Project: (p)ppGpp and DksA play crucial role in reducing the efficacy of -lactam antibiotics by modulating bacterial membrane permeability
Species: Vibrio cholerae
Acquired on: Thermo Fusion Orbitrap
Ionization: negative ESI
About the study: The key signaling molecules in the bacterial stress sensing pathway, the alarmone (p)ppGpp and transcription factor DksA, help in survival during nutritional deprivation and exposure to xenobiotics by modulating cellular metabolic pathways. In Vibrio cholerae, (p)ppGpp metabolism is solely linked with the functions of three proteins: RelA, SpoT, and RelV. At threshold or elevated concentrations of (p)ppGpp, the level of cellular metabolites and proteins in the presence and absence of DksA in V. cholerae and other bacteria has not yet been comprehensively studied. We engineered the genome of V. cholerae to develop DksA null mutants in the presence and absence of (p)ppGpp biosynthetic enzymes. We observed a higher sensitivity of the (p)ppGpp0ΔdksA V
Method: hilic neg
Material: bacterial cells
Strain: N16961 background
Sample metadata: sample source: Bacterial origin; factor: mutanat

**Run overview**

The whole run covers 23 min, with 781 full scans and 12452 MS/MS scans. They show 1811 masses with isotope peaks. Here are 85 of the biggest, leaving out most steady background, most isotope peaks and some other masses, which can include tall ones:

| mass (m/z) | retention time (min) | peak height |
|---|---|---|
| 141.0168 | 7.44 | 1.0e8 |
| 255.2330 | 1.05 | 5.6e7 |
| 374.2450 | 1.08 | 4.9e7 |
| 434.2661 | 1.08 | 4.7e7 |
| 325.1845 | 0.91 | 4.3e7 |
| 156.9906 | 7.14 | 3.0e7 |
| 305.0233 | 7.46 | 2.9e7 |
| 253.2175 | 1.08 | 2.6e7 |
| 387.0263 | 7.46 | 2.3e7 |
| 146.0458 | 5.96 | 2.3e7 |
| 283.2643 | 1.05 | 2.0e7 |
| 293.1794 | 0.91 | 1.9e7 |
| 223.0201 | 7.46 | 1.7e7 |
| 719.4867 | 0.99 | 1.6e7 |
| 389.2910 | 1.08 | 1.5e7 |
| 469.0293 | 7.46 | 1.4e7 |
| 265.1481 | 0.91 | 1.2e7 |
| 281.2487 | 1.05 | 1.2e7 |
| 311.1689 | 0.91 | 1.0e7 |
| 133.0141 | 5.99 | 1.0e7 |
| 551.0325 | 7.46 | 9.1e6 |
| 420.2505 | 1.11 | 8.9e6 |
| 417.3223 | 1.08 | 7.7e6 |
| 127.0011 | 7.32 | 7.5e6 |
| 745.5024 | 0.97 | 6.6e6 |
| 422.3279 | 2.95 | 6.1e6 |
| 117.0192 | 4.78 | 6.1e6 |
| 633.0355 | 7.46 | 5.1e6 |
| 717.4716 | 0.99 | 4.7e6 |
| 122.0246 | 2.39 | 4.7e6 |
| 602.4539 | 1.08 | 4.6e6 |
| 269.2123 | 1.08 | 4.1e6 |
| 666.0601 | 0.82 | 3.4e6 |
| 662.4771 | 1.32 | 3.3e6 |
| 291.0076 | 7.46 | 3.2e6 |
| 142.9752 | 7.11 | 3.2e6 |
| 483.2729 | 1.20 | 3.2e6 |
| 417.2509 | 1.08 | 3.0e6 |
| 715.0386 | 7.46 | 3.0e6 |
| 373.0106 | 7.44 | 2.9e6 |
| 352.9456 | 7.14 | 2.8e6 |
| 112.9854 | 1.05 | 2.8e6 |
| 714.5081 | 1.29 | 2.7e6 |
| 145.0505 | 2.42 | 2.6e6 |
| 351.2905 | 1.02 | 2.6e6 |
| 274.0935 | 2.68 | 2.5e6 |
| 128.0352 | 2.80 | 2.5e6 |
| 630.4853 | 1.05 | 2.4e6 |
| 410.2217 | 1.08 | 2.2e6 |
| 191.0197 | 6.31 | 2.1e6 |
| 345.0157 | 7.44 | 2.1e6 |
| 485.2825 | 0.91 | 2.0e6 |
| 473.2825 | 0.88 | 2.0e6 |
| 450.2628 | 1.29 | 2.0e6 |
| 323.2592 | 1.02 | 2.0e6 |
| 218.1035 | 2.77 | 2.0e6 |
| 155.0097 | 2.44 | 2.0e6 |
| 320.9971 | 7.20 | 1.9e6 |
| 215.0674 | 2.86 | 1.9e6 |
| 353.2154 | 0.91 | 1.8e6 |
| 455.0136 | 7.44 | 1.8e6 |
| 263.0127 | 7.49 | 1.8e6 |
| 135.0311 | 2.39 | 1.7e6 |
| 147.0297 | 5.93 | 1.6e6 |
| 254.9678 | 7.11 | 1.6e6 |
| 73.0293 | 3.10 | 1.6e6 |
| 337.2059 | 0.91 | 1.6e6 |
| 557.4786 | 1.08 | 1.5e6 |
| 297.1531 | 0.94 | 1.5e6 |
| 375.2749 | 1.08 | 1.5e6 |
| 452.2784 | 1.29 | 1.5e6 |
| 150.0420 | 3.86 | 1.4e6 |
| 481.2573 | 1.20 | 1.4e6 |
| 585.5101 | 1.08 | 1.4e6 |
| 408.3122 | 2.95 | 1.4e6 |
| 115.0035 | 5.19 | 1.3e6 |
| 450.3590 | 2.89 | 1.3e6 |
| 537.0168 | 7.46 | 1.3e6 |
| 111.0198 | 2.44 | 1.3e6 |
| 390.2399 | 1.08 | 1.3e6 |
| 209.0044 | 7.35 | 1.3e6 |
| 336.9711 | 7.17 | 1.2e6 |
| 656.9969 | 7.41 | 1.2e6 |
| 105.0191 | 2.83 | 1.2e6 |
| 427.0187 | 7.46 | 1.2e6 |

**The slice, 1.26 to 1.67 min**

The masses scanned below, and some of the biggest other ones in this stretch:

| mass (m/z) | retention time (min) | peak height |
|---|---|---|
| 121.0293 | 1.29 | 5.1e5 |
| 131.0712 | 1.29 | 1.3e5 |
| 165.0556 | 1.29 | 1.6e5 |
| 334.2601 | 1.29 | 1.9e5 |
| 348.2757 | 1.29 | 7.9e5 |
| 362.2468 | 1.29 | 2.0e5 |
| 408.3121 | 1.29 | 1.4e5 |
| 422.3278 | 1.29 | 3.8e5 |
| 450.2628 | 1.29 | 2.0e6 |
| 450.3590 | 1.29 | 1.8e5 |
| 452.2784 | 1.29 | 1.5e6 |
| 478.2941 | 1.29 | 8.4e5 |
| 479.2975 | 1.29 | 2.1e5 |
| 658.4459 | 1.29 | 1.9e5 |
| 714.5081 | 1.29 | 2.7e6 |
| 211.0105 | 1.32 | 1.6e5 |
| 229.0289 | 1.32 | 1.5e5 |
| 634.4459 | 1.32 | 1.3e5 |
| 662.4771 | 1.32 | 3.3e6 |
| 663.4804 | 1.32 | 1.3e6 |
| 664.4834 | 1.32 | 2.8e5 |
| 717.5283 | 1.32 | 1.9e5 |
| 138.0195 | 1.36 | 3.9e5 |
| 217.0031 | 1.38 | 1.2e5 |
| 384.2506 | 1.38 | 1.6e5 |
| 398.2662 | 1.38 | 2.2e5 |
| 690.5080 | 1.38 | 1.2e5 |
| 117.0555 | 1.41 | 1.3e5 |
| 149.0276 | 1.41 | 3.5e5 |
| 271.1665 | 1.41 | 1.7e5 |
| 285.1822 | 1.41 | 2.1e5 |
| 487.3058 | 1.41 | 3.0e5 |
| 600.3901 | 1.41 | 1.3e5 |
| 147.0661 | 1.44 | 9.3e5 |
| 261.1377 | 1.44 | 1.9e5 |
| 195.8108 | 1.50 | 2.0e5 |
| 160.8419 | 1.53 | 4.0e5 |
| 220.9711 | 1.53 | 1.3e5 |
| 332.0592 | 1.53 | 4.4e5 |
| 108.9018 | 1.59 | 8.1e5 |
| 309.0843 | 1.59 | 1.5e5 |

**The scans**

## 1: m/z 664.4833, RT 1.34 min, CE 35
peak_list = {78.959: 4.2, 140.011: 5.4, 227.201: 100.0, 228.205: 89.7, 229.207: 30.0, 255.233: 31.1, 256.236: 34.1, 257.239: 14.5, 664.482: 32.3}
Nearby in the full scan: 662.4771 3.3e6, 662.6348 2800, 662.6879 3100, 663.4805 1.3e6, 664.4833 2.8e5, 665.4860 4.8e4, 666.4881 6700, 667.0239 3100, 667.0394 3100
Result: Tentative composition C35H69NO8P-. What was isolated is the M+2 isotope of that ion.

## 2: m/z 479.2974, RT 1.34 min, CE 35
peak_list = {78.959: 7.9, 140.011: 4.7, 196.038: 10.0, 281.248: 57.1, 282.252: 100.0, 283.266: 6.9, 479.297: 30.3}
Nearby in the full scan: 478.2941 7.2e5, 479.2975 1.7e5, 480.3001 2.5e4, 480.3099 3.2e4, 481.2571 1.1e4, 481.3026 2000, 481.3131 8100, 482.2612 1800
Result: Composition C23H45NO7P-; not identified further. What was isolated is the M+1 isotope of that ion.

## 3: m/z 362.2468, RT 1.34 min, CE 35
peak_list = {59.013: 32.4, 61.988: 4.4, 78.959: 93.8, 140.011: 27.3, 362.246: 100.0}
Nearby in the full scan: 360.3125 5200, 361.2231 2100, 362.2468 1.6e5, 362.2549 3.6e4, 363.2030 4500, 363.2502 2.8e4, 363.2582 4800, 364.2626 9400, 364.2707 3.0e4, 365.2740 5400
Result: Composition C18H37NO4P-; not identified further. A better scan would help confirm this. Confidence 0.93.
Peaks:
- m/z 362.246 precursor
- m/z 140.011 C2H7NO4P-
- m/z 78.959 O3P-

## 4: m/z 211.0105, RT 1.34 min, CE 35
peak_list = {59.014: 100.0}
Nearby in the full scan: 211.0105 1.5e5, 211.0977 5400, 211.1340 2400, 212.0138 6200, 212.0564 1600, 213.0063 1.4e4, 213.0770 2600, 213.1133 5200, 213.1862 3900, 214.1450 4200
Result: Tentative composition C6H11O4S2-. A better scan would help confirm this. Confidence 0.89.
Peaks:
- m/z 59.014 C2H3O2-

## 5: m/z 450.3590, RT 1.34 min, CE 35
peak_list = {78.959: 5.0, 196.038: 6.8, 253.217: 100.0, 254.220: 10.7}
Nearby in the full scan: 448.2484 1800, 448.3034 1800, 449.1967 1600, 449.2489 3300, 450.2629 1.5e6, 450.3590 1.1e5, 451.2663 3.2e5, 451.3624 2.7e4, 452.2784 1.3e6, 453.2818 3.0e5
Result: Composition C27H48NO4-; not identified further. A better scan would help confirm this. Confidence 0.94. The spectrum may be mixed.
Peaks:
- m/z 253.217 C16H29O2-

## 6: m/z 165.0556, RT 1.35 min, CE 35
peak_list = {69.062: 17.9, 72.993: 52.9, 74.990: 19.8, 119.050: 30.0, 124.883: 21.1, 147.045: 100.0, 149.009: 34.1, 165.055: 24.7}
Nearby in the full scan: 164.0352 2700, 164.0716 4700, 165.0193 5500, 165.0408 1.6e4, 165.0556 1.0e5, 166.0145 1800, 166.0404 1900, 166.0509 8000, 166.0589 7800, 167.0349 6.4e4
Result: Composition C9H9O3-; not identified further. Confidence 1.00.
Peaks:
- m/z 165.055 precursor
- m/z 147.045 C9H7O2- (H2O lost)
- m/z 119.050 C8H7O- (CH2O2 lost)
- m/z 72.993 C2HO3- (C7H8 lost)

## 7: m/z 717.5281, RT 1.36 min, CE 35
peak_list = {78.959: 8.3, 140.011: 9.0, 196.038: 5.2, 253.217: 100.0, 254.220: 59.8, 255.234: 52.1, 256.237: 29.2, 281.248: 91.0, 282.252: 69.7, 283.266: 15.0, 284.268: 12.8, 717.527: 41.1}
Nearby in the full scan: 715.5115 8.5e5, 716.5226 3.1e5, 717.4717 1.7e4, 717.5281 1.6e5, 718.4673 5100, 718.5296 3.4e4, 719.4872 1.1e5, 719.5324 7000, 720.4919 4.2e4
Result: Composition C39H75NO8P-; not identified further. What was isolated is the M+1 isotope of that ion.

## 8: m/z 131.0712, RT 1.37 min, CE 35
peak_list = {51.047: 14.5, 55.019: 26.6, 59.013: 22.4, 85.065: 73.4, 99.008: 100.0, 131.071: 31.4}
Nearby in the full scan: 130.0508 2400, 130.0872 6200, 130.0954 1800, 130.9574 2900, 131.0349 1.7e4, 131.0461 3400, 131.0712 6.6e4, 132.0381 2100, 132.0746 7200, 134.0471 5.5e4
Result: Tentative composition C6H11O3-. A better scan would help confirm this. Confidence 0.81.
Peaks:
- m/z 131.071 precursor
- m/z 85.065 C5H9O- (CH2O2 lost)
- m/z 59.013 C2H3O2- (C4H8O lost)
- m/z 55.019 C3H3O- (C3H8O2 lost)

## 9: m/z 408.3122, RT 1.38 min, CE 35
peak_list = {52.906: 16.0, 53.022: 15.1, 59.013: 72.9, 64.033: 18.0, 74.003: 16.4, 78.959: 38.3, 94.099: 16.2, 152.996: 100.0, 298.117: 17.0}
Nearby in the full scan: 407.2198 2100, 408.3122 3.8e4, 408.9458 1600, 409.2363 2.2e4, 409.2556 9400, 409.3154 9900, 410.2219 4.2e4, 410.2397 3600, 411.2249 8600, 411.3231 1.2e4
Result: Tentative composition C24H42NO4-. A better scan would help confirm this. Much of the strong signal is not assigned to this ion.

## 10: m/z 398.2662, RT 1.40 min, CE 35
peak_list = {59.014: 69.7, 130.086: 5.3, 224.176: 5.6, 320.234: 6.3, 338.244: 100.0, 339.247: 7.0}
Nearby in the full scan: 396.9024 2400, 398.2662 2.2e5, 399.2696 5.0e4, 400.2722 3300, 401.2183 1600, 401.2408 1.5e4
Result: Tentative composition C20H36N3O5-. Confidence 0.89.
Peaks:
- m/z 338.244 C18H32N3O3- (C2H4O2 lost)
- m/z 320.234 C18H30N3O2- (C2H6O3 lost)
- m/z 224.176 C12H22N3O-
- m/z 130.086 C6H12NO2-
- m/z 59.014 C2H3O2-

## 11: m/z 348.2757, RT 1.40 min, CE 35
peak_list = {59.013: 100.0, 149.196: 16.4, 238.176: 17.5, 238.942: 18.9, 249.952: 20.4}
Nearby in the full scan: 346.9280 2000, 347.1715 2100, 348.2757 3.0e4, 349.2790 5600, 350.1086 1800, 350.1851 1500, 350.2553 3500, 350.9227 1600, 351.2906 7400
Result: Composition C18H38NO5-; not identified further. Confidence 0.93.
Peaks:
- m/z 59.013 C2H3O2-

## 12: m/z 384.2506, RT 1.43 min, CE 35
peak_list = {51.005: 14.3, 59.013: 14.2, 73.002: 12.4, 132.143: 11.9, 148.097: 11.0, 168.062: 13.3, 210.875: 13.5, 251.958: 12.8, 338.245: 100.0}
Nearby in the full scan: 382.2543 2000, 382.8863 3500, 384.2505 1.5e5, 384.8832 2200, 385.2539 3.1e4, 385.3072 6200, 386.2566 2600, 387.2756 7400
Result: Tentative composition C19H34N3O5-. Confidence 0.80.
Peaks:
- m/z 338.245 C18H32N3O3- (CH2O2 lost)
- m/z 168.062 C3H10N3O5-
- m/z 148.097 C6H14NO3-
- m/z 59.013 C2H3O2-

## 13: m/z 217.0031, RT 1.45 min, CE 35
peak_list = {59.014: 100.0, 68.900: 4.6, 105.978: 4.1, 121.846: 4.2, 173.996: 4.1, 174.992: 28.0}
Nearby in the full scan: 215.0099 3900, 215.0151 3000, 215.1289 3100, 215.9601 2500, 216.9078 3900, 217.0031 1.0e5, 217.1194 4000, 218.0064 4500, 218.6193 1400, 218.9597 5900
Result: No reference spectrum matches. Ranked ion formulas (unconfirmed): C4H11O6P2- 0.23. Neutral losses: C2H2O to 174.992.

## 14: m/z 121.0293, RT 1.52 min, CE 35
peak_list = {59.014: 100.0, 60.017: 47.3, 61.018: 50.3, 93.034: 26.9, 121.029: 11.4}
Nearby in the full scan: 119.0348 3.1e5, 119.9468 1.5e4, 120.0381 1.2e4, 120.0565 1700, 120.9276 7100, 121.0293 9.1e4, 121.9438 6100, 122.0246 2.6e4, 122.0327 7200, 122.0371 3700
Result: C7H5O2-; most likely C7H6O2 as [M-H]-. No structure assigned.

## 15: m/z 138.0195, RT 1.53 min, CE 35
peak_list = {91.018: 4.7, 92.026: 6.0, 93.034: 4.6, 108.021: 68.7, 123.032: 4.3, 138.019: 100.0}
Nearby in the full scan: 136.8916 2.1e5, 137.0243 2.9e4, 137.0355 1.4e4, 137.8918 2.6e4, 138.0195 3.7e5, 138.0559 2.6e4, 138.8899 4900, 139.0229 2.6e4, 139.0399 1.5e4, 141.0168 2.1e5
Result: C6H4NO3-; most likely C6H5NO3 as [M-H]-. No structure assigned.

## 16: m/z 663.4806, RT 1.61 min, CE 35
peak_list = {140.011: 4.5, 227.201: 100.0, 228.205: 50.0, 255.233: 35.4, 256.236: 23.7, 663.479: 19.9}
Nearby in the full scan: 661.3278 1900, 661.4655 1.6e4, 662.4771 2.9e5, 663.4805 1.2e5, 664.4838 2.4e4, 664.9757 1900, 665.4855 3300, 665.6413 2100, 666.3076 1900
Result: Lipid PE 30:0 (C35H70NO8P, [M-H]-); chains and positions are not fixed. What was isolated is the M+1 isotope of that ion. Confidence 0.92.

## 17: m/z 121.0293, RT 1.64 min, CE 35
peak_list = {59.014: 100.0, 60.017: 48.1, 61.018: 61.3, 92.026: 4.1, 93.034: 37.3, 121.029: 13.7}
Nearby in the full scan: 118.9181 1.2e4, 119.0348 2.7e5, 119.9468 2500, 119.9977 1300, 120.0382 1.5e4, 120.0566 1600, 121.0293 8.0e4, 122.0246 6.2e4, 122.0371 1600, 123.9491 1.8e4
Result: C7H5O2-; most likely C7H6O2 as [M-H]-. No structure assigned.

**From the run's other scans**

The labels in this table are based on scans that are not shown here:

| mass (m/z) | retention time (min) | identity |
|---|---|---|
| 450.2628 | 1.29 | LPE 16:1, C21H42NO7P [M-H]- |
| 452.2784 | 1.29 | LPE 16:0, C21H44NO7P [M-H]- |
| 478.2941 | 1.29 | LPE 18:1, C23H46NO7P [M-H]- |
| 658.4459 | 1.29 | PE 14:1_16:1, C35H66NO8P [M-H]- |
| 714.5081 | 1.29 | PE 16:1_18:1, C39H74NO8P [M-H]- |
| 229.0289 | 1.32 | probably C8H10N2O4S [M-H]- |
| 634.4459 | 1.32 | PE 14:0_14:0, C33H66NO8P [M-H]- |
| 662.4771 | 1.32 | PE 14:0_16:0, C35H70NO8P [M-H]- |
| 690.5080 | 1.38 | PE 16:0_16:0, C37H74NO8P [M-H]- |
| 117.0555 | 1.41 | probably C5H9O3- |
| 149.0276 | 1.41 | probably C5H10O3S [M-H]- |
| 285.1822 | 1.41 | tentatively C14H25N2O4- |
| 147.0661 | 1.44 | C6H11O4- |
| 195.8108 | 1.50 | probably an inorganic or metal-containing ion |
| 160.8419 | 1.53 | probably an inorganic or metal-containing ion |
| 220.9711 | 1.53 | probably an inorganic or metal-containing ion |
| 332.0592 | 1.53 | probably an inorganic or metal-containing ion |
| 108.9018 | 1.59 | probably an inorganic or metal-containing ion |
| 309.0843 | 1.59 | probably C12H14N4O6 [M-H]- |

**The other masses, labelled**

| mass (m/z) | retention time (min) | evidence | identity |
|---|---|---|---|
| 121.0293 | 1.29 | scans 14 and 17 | probably C7H6O2 [M-H]- |
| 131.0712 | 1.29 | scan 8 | tentatively C6H11O3- |
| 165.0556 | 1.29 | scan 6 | C9H9O3- |
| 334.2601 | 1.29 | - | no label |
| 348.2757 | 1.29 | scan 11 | C18H38NO5- |
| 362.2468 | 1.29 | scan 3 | probably C18H37NO4P- |
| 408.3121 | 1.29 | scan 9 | tentatively C24H42NO4- (the spectrum may be mixed) |
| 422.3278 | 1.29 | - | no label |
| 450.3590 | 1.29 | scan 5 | probably C27H48NO4- (the spectrum may be mixed) |
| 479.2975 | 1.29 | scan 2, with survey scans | probably an isotope peak of 478.2941 |
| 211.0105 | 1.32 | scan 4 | tentatively C6H11O4S2- |
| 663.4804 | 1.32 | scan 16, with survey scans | probably an isotope peak of 662.4771 |
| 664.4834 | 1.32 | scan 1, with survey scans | probably an isotope peak of 662.4771 |
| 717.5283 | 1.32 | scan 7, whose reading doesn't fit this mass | no label |
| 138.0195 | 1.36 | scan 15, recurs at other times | probably C6H5NO3 [M-H]- (perhaps background, or a peak's tail) |
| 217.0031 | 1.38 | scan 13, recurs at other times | no label (perhaps background, or a peak's tail) |
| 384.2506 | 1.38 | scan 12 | tentatively C19H34N3O5- |
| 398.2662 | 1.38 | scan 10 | tentatively C20H36N3O5- |
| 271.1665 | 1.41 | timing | probably [M+HCOO]- of the molecule that gives 285.1822 (tentatively C12H22N2O2) |
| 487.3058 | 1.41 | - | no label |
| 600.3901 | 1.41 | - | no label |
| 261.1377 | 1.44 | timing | probably [M+Cl]- of the molecule that gives 285.1822 (tentatively C12H22N2O2) |

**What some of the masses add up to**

- At 1.41 min, 3 masses probably come from one molecule, C12H22N2O2: 285.1822 [M+CH3COO]-, 271.1665 [M+HCOO]- and 261.1377 [M+Cl]-.